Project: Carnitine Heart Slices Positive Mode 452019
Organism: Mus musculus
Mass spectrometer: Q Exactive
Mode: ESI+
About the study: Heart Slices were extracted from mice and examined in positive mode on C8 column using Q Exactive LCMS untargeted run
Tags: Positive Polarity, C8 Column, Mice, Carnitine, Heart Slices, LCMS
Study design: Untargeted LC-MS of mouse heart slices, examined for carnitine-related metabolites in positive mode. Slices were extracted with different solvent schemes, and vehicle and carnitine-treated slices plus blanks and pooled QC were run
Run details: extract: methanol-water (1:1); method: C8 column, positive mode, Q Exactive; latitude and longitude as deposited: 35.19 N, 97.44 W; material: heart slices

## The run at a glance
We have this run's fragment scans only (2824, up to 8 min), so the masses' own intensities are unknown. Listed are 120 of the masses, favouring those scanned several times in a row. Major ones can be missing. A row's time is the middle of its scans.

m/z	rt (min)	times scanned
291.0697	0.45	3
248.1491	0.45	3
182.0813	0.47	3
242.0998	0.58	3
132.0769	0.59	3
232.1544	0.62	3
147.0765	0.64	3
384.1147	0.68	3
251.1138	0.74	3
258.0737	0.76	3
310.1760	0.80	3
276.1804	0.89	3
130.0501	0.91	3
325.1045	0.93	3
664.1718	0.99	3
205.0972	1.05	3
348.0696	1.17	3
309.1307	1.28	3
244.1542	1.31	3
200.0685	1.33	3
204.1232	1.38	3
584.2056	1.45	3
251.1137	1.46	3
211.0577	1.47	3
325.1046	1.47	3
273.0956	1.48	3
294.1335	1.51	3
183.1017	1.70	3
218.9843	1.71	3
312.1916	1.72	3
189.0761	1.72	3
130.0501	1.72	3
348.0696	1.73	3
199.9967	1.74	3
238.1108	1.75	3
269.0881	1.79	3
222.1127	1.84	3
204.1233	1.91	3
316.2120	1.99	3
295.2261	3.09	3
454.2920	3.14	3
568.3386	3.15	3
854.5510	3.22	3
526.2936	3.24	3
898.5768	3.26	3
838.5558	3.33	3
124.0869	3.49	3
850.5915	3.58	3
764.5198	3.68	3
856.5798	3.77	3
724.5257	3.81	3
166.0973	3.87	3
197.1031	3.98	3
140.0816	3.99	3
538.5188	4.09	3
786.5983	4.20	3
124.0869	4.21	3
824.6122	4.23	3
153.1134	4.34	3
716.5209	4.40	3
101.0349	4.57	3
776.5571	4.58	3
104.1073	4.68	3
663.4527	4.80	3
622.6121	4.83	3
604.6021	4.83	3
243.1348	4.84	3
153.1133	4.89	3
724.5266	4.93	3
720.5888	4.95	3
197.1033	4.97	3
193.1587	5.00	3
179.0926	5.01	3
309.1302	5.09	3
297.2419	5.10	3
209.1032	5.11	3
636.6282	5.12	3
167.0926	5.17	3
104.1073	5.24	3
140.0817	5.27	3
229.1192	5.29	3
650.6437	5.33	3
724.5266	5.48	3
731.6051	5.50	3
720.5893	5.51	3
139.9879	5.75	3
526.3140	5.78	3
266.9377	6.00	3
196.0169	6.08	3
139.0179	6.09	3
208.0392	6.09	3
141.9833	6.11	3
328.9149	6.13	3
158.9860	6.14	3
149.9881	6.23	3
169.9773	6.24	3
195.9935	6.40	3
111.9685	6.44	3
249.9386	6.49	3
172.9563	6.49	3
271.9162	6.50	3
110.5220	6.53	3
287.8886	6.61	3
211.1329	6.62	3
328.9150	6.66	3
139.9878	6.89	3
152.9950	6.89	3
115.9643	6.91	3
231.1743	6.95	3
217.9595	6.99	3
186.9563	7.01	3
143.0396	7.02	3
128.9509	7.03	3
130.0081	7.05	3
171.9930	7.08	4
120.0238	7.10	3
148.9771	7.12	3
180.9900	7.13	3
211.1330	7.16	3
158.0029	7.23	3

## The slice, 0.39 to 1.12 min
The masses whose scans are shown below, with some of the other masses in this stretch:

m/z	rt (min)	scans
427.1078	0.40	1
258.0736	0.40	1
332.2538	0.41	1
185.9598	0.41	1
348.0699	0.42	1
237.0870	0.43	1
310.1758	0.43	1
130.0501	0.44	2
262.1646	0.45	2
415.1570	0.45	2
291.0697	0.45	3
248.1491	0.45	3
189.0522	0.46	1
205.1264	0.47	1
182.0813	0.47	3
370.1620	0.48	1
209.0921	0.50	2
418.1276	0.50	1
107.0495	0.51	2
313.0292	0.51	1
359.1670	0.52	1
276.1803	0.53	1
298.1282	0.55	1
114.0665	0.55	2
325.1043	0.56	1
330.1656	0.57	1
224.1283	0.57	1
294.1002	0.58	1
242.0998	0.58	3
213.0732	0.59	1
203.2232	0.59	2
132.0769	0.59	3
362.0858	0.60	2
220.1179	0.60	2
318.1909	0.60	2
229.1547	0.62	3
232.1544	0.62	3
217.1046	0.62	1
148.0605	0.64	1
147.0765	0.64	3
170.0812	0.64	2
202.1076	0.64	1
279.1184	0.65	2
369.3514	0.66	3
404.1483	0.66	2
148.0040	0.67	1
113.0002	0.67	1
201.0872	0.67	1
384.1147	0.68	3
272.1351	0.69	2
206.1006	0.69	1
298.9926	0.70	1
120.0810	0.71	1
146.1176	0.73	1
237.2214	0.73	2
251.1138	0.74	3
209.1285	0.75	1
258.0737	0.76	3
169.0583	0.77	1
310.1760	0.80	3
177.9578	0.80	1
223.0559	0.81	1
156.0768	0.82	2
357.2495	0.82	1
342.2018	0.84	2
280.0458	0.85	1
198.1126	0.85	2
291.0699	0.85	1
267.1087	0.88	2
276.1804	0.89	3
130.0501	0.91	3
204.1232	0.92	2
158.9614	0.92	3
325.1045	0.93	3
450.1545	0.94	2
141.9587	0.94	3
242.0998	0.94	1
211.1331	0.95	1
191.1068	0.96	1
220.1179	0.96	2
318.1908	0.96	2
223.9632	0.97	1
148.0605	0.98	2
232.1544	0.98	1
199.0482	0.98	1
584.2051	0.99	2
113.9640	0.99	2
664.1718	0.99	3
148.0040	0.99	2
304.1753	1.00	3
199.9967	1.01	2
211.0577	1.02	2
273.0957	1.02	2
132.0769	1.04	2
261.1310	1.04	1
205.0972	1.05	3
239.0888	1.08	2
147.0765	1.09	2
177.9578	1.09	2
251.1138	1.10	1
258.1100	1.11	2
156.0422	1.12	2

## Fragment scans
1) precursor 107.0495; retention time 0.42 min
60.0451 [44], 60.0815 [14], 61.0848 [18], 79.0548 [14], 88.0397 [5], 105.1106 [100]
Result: Ion formula probably C7H7O+. Possibly formed in the source. Much of the strong signal is not assigned to this ion.

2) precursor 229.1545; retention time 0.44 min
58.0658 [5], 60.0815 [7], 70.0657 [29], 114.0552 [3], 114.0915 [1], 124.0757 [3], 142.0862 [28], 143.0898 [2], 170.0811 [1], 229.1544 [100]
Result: Likely Tmap, CC(C(=O)N1CCCC1C(=O)[O-])[N+](C)(C)C (C11H21N2O3, [M]+). Class: Carboxylic acids and derivatives.
Assigned peaks:
  58.0658 C3H8N+
  60.0815 C3H10N+ protonated trimethylamine
  70.0657 C4H8N+ pyrrolinium (proline/pyrrolidine immonium)
  114.0552 C5H8NO2+
  114.0915 C6H12NO+
  124.0757 C7H10NO+
  142.0862 C7H12NO2+
  170.0811 C8H12NO3+
  229.1544 C11H21N2O3+ (precursor)
Chance of each structure for C11H20N2O3 [M]+:
  Tmap, CC(C(=O)N1CCCC1C(=O)[O-])[N+](C)(C)C, p=70%
  not listed, p=30%

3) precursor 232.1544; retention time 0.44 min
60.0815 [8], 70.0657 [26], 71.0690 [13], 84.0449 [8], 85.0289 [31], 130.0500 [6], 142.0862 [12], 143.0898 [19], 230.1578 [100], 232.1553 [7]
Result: Composition C11H22NO4+; not identified further. A better scan would help confirm this. Much of the strong signal is not assigned to this ion.

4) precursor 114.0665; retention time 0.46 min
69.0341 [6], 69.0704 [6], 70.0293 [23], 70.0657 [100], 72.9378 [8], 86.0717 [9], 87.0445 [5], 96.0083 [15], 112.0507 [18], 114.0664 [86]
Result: Ion C4H8N3O+, likely [M+H]+ of C4H7N3O; structure open.

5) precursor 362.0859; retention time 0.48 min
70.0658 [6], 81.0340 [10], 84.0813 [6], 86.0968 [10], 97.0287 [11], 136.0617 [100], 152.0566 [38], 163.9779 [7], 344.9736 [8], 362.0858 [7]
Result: Ion C11H17N5O7P+, likely [M+H]+ of C11H16N5O7P; structure open.
Assigned peaks:
  70.0658 C4H8N+
  81.0340 C5H5O+
  84.0813 C5H10N+
  86.0968 C5H12N+
  97.0287 C5H5O2+
  362.0858 C11H17N5O7P+ (precursor)

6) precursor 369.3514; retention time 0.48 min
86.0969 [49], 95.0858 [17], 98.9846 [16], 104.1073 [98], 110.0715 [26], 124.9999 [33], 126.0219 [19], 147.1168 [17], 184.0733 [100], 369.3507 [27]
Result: By mass alone: 147.1168 C11H15+, 110.0715 C5H8N3+, 104.1073 C5H14NO+, 95.0858 C7H11+, 86.0969 C5H12N+.

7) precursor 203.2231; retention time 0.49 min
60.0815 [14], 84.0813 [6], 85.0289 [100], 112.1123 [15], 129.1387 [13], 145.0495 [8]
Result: Composition C10H27N4+; not identified further. Much of the strong signal is not assigned to this ion.

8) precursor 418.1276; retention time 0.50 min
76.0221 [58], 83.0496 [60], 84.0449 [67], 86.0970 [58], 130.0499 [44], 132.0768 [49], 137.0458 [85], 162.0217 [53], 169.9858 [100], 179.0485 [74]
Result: Ion formula probably C16H24N3O8S+.
Assigned peaks:
  76.0221 C2H6NS+
  83.0496 C5H7O+
  84.0449 C4H6NO+
  86.0970 C5H12N+
  130.0499 C5H8NO3+
  132.0768 C4H10N3O2+
  179.0485 C5H11N2O3S+
Chance of each structure for C16H23N3O8S [M+H]+:
  O=C(O)CNC(=O)C(CS)NC(=O)CCC(NCc1ccc(CO)o1)C(=O)O, p=14%
  not listed, p=86%

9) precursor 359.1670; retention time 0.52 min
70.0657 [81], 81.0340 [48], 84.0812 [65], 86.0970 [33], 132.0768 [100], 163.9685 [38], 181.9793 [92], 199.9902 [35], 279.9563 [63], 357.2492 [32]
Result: By mass alone: 86.0970 C5H12N+, 84.0812 C5H10N+, 81.0340 C5H5O+, 70.0657 C4H8N+.

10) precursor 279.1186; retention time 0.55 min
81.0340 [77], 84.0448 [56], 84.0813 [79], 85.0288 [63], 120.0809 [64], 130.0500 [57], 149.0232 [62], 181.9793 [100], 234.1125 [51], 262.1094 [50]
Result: By mass alone: 130.0500 C5H8NO3+, 85.0288 C4H5O2+, 84.0813 C5H10N+, 84.0448 C4H6NO+, 81.0340 C5H5O+.

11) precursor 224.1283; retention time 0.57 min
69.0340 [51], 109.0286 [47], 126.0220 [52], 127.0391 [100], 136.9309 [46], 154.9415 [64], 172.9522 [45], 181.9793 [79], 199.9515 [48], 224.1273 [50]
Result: Ion formula probably C12H18NO3+. The call may need more than this one scan.
Assigned peaks:
  69.0340 C4H5O+
  109.0286 C6H5O2+
  127.0391 C6H7O3+
  224.1273 C12H18NO3+ (precursor)

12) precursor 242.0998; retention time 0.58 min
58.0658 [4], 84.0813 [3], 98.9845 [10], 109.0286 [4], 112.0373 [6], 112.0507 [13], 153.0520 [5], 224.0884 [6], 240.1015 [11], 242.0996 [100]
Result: Ion formula probably C9H17NNaO5+. A better scan would help confirm this.
Assigned peaks:
  58.0658 C3H8N+
  84.0813 C5H10N+
  109.0286 C6H5O2+
  112.0373 C3H7NNaO2+
  153.0520 C6H10NaO3+
  242.0996 C9H17NNaO5+ (precursor)
Chance of each structure for C9H17NO5 [M+Na]+:
  pantothenic acid, CC(C)(CO)C(O)C(=O)NCCC(=O)O, p=15%
  not listed, p=85%

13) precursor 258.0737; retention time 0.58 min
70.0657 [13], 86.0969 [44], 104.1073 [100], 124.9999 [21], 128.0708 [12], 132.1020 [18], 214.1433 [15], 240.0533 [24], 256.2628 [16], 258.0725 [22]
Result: Tentative formulas, best first: C7H17NO7P+ 0.25. By mass alone: 104.1073 C5H14NO+, 86.0969 C5H12N+, 70.0657 C4H8N+.

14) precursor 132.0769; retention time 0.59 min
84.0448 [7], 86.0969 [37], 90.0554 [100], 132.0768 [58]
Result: Likely Creatine, CN(CC(=O)O)C(=N)N (C4H9N3O2, [M+H]+). Class: Carboxylic acids and derivatives.
Assigned peaks:
  90.0554 C3H8NO2+
  132.0768 C4H10N3O2+ (precursor)
Chance of each structure for C4H9N3O2 [M+H]+:
  Creatine, CN(CC(=O)O)C(=N)N, p=88%
  not listed, p=12%

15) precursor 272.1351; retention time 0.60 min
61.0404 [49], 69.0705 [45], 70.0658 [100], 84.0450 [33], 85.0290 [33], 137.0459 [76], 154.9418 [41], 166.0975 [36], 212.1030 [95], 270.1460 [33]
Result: By mass alone: 166.0975 C8H12N3O+, 70.0658 C4H8N+, 69.0705 C5H9+.

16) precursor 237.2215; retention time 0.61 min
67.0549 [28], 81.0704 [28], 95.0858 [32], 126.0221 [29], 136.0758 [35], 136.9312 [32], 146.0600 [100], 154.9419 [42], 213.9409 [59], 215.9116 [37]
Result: By mass alone: 95.0858 C7H11+, 81.0704 C6H9+, 67.0549 C5H7+.

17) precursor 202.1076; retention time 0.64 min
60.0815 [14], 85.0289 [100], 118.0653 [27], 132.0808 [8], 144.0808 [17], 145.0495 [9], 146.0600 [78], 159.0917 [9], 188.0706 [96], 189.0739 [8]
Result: By mass alone: 159.0917 C10H11N2+, 85.0289 C4H5O2+, 60.0815 C3H10N+.

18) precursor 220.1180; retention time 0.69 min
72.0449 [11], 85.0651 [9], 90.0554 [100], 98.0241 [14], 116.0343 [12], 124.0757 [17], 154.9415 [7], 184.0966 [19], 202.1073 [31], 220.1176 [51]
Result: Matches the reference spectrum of pantothenic acid. Formula C9H17NO5, ion [M+H]+, structure CC(C)(CO)C(O)C(=O)NCCC(=O)O. Belongs to Organooxygen compounds.
Assigned peaks:
  72.0449 C3H6NO+
  85.0651 C5H9O+
  90.0554 C3H8NO2+
  98.0241 C4H4NO2+
  116.0343 C4H6NO3+
  124.0757 C7H10NO+
  184.0966 C9H14NO3+
  202.1073 C9H16NO4+
  220.1176 C9H18NO5+ (precursor)

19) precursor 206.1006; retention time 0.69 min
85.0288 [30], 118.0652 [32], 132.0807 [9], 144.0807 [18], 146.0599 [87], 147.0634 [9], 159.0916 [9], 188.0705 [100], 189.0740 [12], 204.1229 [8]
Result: Likely Tryptophan, NC(Cc1c[nH]c2ccccc12)C(=O)O (C11H12N2O2, [M+H]+). Class: Indoles and derivatives. The selected precursor is its M+1 isotope peak.

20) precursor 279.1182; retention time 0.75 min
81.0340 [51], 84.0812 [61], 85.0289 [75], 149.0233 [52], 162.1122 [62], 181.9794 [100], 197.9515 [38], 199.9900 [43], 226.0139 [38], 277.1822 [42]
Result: By mass alone: 85.0289 C4H5O2+, 84.0812 C5H10N+, 81.0340 C5H5O+.

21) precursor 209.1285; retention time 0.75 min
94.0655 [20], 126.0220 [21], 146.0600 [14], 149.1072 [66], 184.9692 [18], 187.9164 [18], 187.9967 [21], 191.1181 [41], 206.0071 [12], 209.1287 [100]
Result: Ion formula probably C11H17N2O2+.
Assigned peaks:
  94.0655 C6H8N+
  146.0600 C9H8NO+
  149.1072 C9H13N2+
  191.1181 C11H15N2O+
  209.1287 C11H17N2O2+ (precursor)

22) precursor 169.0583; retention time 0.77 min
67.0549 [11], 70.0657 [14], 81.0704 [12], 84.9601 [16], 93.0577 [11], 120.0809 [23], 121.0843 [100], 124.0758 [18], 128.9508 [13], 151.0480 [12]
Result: Composition C5H10N2NaO3+; not identified further. This ion alone may not settle the call. Much of the strong signal is not assigned to this ion.

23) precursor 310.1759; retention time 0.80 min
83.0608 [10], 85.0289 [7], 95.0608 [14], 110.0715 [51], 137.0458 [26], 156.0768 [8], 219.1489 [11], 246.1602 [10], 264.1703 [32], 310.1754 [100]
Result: Ion formula probably C15H24N3O4+.
Assigned peaks:
  83.0608 C4H7N2+
  85.0289 C4H5O2+
  95.0608 C5H7N2+
  110.0715 C5H8N3+
  156.0768 C6H10N3O2+
  219.1489 C13H19N2O+
  246.1602 C14H20N3O+
  264.1703 C14H22N3O2+
  310.1754 C15H24N3O4+ (precursor)

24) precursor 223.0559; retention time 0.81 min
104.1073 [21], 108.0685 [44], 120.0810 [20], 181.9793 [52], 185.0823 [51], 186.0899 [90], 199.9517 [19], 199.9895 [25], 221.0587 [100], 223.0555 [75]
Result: No annotation.

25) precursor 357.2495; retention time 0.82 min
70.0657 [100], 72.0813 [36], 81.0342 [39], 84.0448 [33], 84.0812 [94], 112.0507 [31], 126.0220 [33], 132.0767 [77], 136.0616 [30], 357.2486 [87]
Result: Ion formula probably C17H33N4O4+. The call may need more than this one scan.
Assigned peaks:
  70.0657 C4H8N+
  72.0813 C4H10N+
  81.0342 C5H5O+
  84.0448 C4H6NO+
  84.0812 C5H10N+
  112.0507 C4H6N3O+
  132.0767 C4H10N3O2+
  136.0616 C4H10NO4+
  357.2486 C17H33N4O4+ (precursor)

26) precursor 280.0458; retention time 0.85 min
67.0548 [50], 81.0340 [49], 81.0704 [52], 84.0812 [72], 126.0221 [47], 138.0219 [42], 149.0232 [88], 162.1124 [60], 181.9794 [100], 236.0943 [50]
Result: Ion formula probably C13H14NO2S2+. The call may need more than this one scan.

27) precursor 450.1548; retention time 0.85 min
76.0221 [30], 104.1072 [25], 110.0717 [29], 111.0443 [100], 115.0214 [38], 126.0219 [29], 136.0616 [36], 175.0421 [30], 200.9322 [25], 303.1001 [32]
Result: By mass alone: 111.0443 C6H7O2+, 104.1072 C5H14NO+.

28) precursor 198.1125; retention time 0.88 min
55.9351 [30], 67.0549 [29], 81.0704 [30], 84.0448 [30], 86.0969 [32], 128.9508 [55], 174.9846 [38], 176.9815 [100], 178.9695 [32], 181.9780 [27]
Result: Ion formula probably C10H16NO3+. A better scan would help confirm this.

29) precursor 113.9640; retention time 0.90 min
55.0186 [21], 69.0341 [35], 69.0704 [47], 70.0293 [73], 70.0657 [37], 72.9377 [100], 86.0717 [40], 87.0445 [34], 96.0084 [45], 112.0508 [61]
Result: No confident match or formula.

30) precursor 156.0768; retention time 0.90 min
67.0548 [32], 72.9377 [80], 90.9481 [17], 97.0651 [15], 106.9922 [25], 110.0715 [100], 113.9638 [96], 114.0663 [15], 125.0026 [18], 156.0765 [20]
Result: histidine, NC(Cc1c[nH]cn1)C(=O)O; C6H9N3O2, [M+H]+. No standard was run. Much of the strong signal is not assigned to this ion.

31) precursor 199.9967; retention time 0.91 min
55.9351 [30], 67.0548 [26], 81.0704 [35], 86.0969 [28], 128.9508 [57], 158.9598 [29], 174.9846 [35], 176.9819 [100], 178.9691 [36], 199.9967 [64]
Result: Likely iron adduct ion: FeC2H9N4O2Na+. A better scan would help confirm this.

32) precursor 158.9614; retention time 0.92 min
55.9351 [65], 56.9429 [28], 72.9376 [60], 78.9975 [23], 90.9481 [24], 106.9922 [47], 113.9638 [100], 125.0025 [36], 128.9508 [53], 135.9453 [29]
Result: Reads as salt cluster ion.

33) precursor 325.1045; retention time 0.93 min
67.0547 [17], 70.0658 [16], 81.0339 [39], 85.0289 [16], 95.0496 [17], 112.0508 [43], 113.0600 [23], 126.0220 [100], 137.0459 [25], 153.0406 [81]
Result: By mass alone: 113.0600 C6H9O2+, 112.0508 C4H6N3O+, 95.0496 C6H7O+, 85.0289 C4H5O2+, 81.0339 C5H5O+, 70.0658 C4H8N+, 67.0547 C5H7+.

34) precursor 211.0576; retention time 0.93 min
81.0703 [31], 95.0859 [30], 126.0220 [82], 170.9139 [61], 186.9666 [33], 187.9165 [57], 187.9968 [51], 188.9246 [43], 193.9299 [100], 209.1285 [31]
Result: By mass alone: 81.0703 C6H9+.

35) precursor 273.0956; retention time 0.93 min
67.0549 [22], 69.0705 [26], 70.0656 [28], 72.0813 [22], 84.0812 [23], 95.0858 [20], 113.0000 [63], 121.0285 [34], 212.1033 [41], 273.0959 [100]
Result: By mass alone: 95.0858 C7H11+, 84.0812 C5H10N+, 72.0813 C4H10N+, 70.0656 C4H8N+, 69.0705 C5H9+, 67.0549 C5H7+.

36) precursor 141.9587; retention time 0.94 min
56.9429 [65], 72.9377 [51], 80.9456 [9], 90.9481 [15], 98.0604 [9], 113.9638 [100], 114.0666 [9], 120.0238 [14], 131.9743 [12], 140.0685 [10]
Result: Likely iron adduct ion: FeC3H4NO2+.

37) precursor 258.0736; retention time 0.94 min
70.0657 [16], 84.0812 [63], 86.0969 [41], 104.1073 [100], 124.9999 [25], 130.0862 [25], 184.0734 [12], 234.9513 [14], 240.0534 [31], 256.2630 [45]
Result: Likely pantothenic acid, CC(C)(CO)C(O)C(=O)NCCC(=O)O (C9H17NO5, [M+K]+). This ion alone may not settle the call.
Assigned peaks:
  70.0657 C4H8N+
  84.0812 C5H10N+
  86.0969 C5H12N+
  104.1073 C5H14NO+
  124.9999 C4H6KO2+
  130.0862 C6H12NO2+

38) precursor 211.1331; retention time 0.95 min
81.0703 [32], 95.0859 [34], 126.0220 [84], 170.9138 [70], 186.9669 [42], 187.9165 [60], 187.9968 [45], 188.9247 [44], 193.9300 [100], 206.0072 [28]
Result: By mass alone: 95.0859 C7H11+, 81.0703 C6H9+.

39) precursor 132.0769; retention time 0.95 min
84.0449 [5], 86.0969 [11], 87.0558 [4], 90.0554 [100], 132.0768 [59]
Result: Likely Creatine, CN(CC(=O)O)C(=N)N (C4H9N3O2, [M+H]+). Class: Carboxylic acids and derivatives.
Assigned peaks:
  87.0558 C3H7N2O+
  90.0554 C3H8NO2+
  132.0768 C4H10N3O2+ (precursor)
Chance of each structure for C4H9N3O2 [M+H]+:
  Creatine, CN(CC(=O)O)C(=N)N, p=88%
  not listed, p=12%

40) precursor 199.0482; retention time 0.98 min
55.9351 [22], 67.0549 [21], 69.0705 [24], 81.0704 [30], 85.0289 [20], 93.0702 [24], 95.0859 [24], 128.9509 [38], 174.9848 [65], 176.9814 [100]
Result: By mass alone: 67.0549 C5H7+.

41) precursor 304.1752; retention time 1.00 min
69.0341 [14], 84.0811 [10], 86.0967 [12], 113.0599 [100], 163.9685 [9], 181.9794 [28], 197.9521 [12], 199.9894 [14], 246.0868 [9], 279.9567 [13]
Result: Likely C=C(C)C(=O)OCCOCCOCCOC(=O)C(=C)C (C14H22O6, [M+NH4]+).
Assigned peaks:
  69.0341 C4H5O+
  113.0599 C6H9O2+
Chance of each structure for C14H22O6 [M+NH4]+:
  C=C(C)C(=O)OCCOCCOCCOC(=O)C(=C)C, p=71%
  not listed, p=29%

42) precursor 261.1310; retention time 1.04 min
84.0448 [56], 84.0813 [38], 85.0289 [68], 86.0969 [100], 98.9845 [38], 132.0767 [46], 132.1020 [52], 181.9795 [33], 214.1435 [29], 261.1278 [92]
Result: By mass alone: 86.0969 C5H12N+, 84.0813 C5H10N+, 84.0448 C4H6NO+.

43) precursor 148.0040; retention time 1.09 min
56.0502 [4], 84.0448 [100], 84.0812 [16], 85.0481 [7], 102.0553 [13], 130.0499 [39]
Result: Ion formula probably C2H7NNaO3S+. The call may need more than this one scan. Much of the strong signal is not assigned to this ion.

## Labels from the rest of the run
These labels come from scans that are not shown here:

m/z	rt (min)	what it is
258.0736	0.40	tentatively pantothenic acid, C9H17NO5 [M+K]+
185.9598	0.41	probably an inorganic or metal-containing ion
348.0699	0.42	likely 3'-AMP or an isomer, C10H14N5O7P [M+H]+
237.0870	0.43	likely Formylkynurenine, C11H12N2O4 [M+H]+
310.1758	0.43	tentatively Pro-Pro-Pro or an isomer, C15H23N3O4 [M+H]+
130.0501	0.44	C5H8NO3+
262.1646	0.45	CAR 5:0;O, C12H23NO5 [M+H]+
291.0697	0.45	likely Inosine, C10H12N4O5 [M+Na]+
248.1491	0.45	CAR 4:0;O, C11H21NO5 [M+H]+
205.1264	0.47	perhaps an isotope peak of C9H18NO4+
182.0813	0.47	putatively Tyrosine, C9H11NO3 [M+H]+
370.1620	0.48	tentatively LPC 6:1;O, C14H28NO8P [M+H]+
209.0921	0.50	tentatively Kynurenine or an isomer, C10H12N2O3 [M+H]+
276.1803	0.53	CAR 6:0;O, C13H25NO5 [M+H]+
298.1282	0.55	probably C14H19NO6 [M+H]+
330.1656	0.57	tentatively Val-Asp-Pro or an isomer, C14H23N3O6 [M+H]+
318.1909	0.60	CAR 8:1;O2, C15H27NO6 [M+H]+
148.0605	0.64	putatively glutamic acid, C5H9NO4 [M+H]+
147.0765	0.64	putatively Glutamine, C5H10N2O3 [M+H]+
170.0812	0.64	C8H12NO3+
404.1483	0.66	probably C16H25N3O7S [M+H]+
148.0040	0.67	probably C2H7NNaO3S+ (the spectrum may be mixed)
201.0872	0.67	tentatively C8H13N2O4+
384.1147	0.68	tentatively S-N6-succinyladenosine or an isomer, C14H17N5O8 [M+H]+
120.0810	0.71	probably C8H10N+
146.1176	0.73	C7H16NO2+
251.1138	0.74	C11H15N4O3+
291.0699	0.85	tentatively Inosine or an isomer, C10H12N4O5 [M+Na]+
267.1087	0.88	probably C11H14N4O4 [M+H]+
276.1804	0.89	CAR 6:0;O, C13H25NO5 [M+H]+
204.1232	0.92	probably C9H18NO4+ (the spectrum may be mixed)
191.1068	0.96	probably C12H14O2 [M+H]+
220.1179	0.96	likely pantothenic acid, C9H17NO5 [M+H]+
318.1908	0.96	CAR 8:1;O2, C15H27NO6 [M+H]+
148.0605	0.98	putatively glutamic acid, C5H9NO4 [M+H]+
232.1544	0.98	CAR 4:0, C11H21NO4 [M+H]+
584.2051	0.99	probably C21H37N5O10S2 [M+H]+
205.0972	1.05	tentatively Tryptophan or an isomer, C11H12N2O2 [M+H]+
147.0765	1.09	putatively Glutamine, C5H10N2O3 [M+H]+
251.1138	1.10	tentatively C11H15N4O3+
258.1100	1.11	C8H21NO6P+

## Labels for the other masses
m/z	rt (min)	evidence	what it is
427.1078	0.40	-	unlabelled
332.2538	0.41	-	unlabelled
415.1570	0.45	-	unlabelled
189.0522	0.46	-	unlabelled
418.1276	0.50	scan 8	tentatively C16H24N3O8S+
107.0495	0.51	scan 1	tentatively C7H7O+ (the spectrum may be mixed)
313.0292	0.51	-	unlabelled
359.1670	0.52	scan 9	unlabelled
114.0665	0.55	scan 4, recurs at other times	probably C4H7N3O [M+H]+ (perhaps background, or a peak's tail)
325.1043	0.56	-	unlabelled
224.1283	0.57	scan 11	tentatively C12H18NO3+
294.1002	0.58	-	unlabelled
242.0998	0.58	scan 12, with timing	probably [M+Na]+ of the molecule that gives 220.1179 (putatively pantothenic acid)
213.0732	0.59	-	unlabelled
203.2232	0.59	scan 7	probably C10H27N4+ (the spectrum may be mixed)
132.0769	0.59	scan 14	likely Creatine, C4H9N3O2 [M+H]+
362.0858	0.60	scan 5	probably C11H16N5O7P [M+H]+
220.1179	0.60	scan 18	putatively pantothenic acid, C9H17NO5 [M+H]+
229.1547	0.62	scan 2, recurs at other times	likely Tmap, C11H21N2O3 [M]+ (perhaps background, or a peak's tail)
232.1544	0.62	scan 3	probably C11H22NO4+ (the spectrum may be mixed)
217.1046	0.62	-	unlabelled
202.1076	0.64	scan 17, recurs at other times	unlabelled (perhaps background, or a peak's tail)
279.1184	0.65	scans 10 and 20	unlabelled
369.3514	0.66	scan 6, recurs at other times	unlabelled (perhaps background, or a peak's tail)
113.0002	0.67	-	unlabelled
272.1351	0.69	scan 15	unlabelled
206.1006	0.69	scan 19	perhaps an isotope peak of C11H13N2O2+
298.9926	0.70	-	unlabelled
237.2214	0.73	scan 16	unlabelled
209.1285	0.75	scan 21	tentatively C11H17N2O2+
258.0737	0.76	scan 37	likely pantothenic acid, C9H17NO5 [M+K]+
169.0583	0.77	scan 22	probably C5H10N2NaO3+ (the spectrum may be mixed)
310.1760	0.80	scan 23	tentatively C15H24N3O4+
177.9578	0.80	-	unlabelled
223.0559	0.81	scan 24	unlabelled
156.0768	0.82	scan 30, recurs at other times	likely histidine, C6H9N3O2 [M+H]+ (the spectrum may be mixed) (perhaps background, or a peak's tail)
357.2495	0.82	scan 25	tentatively C17H33N4O4+
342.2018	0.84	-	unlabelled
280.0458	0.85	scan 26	tentatively C13H14NO2S2+
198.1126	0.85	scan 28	tentatively C10H16NO3+
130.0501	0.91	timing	probably [M+H-H2O]+ of the molecule that gives 148.0605 (putatively glutamic acid)
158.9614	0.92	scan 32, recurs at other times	probably a salt cluster ion (perhaps background, or a peak's tail)
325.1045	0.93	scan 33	unlabelled
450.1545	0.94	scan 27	unlabelled
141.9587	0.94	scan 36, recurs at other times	probably an iron adduct ion (perhaps background, or a peak's tail)
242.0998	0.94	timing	probably [M+Na]+ of the molecule that gives 220.1179 (likely pantothenic acid)
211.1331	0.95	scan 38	unlabelled
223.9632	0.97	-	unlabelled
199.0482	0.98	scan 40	unlabelled
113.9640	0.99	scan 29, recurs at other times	unlabelled (perhaps background, or a peak's tail)
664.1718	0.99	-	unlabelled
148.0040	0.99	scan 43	tentatively C2H7NNaO3S+ (the spectrum may be mixed)
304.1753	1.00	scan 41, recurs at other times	likely C=C(C)C(=O)OCCOCCOCCOC(=O)C(=C)C, C14H22O6 [M+NH4]+, usually a lab contaminant (perhaps background, or a peak's tail)
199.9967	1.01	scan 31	probably an iron adduct ion
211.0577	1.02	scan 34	unlabelled
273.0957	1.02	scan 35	unlabelled
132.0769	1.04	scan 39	likely Creatine, C4H9N3O2 [M+H]+
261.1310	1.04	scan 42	unlabelled
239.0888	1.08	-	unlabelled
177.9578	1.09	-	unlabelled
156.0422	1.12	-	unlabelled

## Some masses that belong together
- At 0.60 min, 2 masses probably come from one molecule, putatively pantothenic acid (C9H17NO5): 220.1179 [M+H]+ and 242.0998 [M+Na]+.
- At 0.96 min, 2 masses probably come from one molecule, likely pantothenic acid (C9H17NO5): 220.1179 [M+H]+ and 242.0998 [M+Na]+.
- At 0.98 min, 2 masses probably come from one molecule, putatively glutamic acid (C5H9NO4): 148.0605 [M+H]+ and 130.0501 [M+H-H2O]+.